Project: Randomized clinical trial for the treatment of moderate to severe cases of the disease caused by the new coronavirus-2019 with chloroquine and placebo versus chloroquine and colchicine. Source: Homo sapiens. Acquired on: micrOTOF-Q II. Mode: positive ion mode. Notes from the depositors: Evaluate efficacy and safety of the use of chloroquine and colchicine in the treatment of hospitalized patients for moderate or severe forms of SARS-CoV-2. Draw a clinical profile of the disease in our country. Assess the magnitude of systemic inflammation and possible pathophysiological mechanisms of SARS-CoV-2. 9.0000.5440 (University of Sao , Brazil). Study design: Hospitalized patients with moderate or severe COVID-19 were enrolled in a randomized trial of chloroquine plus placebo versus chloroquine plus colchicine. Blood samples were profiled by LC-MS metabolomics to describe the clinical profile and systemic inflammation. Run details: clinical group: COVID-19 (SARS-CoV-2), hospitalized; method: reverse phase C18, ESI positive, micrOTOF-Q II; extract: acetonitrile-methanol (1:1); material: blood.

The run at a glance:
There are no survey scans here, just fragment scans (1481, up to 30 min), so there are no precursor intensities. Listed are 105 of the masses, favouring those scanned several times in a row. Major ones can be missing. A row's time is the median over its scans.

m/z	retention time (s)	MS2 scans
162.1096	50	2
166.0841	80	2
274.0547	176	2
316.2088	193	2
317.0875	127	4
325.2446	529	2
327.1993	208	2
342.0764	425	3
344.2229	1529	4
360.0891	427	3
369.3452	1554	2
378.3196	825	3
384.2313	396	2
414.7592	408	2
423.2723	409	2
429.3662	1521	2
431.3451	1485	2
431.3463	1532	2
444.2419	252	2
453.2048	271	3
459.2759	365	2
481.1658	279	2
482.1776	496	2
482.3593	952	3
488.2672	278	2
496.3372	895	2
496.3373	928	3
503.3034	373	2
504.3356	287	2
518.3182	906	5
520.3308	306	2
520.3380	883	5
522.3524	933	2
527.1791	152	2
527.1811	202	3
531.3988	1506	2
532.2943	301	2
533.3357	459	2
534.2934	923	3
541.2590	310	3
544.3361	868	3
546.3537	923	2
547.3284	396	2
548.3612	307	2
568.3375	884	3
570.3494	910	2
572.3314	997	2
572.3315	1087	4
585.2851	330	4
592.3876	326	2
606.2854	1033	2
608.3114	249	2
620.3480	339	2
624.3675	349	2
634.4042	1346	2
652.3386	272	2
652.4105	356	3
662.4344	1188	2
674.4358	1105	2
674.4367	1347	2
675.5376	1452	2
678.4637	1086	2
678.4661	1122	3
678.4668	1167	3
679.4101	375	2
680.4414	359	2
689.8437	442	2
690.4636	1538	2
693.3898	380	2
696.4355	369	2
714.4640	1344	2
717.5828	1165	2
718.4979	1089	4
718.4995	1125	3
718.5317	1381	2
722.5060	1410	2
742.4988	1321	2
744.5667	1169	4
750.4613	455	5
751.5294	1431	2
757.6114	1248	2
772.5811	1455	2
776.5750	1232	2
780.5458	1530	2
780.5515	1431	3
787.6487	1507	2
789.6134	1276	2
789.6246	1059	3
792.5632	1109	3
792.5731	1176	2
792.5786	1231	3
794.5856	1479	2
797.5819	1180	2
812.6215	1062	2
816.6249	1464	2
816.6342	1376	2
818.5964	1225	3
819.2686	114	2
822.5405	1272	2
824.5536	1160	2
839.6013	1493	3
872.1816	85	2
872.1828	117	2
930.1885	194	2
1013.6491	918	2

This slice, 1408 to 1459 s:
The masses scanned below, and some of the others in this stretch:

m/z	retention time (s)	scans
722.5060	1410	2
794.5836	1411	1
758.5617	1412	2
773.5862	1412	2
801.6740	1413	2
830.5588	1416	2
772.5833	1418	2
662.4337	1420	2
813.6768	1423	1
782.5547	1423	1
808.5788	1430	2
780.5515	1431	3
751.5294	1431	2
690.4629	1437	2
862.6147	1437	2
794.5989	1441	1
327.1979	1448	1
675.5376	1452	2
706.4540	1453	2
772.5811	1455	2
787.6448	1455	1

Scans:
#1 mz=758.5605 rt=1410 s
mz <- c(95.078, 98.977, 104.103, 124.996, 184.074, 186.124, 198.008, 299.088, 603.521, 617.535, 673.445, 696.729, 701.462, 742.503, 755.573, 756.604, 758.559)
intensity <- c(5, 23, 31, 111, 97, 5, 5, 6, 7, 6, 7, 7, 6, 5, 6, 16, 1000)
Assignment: The ion is C42H81NO8P+.

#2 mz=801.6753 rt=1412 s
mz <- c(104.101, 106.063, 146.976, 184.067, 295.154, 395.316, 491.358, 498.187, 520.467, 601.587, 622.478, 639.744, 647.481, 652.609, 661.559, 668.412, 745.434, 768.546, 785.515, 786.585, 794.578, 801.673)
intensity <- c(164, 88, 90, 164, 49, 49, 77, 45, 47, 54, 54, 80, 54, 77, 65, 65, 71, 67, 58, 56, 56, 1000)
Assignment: No annotation.

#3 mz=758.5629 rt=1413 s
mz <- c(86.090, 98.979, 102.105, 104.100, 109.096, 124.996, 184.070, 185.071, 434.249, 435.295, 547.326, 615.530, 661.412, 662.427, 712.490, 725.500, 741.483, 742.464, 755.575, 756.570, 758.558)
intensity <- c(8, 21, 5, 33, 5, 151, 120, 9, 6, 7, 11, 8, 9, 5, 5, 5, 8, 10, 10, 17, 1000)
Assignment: Lipid: PC 34:2 (C42H80NO8P, [M+H]+).

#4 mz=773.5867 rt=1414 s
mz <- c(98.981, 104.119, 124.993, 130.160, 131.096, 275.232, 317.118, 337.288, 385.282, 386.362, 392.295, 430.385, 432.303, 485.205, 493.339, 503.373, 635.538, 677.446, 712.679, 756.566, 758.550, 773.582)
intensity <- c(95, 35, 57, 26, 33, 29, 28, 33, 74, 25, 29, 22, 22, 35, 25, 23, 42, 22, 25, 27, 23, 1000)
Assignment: Tentative composition C43H83NO8P+. The selected precursor is its M+1 isotope peak.

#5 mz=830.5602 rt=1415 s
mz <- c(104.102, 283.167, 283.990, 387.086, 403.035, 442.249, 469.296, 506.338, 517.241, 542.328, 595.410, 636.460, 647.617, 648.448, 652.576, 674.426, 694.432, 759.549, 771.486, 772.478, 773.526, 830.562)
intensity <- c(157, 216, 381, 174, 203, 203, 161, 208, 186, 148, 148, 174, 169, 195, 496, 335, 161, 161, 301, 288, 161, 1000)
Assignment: A weak lead: PC 38:5, C46H82NO8P, [M+Na]+. This ion alone may not settle the call.
Peak assignments:
830.562: C46H82NNaO8P+ precursor
771.486: C43H73NaO8P+ loss of C3H9N
469.296: C29H41O5+

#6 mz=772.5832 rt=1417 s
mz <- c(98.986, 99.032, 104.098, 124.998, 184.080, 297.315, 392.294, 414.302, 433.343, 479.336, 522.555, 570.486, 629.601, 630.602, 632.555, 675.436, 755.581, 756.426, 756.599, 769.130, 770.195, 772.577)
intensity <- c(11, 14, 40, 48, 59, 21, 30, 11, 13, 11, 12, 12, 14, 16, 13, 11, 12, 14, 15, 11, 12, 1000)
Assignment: Tentative composition C43H83NO8P+.

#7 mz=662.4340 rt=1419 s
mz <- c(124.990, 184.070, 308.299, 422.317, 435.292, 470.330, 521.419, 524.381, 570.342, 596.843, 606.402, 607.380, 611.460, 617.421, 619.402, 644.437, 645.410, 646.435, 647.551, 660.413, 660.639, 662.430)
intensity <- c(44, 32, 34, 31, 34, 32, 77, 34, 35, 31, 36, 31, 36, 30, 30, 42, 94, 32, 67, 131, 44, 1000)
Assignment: Precursor loses NH3 to 645.410, C2H8NO4P to 521.419. Candidate ion formulas, none certain: C36H60N3O8+, score 0.23.

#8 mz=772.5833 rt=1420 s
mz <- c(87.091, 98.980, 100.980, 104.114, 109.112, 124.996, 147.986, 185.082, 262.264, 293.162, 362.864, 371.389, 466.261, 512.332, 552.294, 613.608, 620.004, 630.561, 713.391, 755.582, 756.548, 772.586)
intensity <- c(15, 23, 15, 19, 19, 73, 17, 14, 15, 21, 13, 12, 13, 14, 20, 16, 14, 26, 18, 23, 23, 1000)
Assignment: Tentative composition C43H83NO8P+.

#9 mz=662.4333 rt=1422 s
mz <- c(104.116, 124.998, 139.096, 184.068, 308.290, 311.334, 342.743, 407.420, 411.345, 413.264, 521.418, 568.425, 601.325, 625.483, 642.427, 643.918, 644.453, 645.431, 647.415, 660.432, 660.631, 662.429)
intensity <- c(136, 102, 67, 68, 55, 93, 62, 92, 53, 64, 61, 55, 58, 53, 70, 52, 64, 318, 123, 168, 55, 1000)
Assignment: Precursor loses HF to 642.427, C2H8NO4P to 521.418.

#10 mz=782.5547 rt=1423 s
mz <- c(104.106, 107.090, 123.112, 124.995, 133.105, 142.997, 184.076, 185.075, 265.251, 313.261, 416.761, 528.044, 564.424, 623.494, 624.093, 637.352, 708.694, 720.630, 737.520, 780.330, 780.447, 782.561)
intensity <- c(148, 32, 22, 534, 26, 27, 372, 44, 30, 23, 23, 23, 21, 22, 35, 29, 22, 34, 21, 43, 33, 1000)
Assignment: Tentative composition C44H79NO8P+. The selected precursor is its M+2 isotope peak.

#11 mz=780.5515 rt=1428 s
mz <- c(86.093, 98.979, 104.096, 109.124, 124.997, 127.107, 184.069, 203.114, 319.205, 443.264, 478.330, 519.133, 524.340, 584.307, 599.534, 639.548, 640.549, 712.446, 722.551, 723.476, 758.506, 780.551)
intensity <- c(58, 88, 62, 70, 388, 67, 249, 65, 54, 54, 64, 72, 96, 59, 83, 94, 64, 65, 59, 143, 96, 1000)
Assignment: Tentative composition C44H79NO8P+.

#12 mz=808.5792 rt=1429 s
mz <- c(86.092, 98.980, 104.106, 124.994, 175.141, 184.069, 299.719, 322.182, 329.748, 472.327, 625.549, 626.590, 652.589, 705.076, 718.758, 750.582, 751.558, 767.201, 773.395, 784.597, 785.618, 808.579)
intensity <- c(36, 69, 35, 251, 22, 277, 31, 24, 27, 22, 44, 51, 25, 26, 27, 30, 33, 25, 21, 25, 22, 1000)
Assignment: Tentative composition C46H83NO8P+.

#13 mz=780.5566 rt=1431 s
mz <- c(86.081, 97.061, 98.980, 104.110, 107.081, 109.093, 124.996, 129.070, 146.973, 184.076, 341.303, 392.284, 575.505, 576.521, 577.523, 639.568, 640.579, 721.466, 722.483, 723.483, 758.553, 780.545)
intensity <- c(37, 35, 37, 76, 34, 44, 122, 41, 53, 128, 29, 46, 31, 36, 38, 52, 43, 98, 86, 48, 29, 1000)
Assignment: Tentative composition C44H79NO8P+. This scan alone may not settle the call.

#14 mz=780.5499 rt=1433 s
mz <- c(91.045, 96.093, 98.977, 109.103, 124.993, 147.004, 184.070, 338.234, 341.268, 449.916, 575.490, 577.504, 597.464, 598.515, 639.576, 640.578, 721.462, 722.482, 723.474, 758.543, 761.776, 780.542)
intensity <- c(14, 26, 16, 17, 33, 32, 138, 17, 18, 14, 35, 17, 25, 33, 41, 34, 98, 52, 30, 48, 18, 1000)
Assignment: Level 3: PC 36:5 | C44H78NO8P | [M+H]+.
Peak assignments:
780.542: C44H79NO8P+ precursor
341.268: C20H37O4+
338.234: C19H32NO4+
147.004: CH8O6P+

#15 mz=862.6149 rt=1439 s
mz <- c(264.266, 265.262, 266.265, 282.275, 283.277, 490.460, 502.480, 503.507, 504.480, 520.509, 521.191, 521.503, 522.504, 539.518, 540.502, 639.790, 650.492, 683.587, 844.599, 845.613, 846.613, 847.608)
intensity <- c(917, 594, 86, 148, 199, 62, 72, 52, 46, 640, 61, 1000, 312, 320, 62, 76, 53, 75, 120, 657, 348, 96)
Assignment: The ion is C46H88NO13+.

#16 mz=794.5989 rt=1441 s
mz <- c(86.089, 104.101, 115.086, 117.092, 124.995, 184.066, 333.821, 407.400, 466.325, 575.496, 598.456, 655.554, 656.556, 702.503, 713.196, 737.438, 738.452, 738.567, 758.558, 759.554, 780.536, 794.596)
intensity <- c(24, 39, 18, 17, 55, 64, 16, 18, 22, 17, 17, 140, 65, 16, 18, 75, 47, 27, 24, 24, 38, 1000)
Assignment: Tentative composition C46H85NO7P+. This scan alone may not settle the call.

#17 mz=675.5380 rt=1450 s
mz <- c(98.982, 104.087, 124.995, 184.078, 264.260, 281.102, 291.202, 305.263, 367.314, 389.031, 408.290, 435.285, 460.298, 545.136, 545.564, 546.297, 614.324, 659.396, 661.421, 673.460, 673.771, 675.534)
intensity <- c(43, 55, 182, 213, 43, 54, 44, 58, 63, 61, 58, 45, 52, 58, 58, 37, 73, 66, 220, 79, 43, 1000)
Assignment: Tentative composition C37H76N2O6P+.

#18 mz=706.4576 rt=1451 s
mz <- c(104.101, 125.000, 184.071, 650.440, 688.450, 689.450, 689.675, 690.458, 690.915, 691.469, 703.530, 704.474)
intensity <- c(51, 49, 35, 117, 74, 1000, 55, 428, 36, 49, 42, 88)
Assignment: Formula only (level 4): C35H57F2N9O4, [M+H]+.
Peak assignments:
688.450: C35H56F2N9O3+ loss of H2O

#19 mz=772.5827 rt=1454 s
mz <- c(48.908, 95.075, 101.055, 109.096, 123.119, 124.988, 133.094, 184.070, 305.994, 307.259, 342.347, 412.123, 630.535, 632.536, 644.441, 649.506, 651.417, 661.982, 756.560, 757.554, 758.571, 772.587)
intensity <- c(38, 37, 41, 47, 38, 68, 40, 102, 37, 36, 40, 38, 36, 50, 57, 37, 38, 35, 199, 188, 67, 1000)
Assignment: Tentative composition C43H83NO8P+.
Peak assignments:
772.587: C43H83NO8P+ precursor
758.571: C42H81NO8P+ loss of CH2
632.536: C36H75NO5P+

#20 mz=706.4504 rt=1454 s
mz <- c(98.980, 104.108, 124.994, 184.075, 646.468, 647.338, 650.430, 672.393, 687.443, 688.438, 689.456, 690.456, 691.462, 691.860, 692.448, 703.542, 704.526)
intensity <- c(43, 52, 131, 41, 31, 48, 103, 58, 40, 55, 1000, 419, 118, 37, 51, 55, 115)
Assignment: By mass alone: 104.108 C5H14NO+. Candidate ion formulas, none certain: C36H68NO10S+, score 0.09.

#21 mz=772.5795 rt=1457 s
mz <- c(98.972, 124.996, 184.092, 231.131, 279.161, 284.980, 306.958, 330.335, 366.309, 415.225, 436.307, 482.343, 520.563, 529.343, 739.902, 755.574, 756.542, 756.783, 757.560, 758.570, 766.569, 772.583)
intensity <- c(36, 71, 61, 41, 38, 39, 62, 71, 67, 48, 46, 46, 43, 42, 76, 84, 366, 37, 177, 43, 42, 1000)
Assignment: Tentative composition C43H83NO8P+. This scan alone may not settle the call.

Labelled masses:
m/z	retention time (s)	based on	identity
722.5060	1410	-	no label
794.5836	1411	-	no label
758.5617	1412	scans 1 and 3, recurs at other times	PC 34:2, C42H80NO8P [M+H]+ (perhaps background, or a peak's tail)
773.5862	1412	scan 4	perhaps an isotope peak of C43H83NO8P+
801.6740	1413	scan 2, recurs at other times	no label (perhaps background, or a peak's tail)
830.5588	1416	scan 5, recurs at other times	tentatively PC 38:5, C46H82NO8P [M+Na]+ (perhaps background, or a peak's tail)
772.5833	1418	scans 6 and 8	tentatively C43H83NO8P+
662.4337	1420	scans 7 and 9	no label
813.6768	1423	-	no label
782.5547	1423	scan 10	perhaps an isotope peak of C44H79NO8P+
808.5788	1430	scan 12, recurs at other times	tentatively C46H83NO8P+ (perhaps background, or a peak's tail)
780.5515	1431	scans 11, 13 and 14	PC 36:5, C44H78NO8P [M+H]+
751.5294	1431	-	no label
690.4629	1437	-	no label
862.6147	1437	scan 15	probably C46H88NO13+
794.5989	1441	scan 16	tentatively C46H85NO7P+
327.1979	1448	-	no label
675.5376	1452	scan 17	tentatively C37H76N2O6P+
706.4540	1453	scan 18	probably C35H57F2N9O4 [M+H]+
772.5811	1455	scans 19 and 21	tentatively C43H83NO8P+
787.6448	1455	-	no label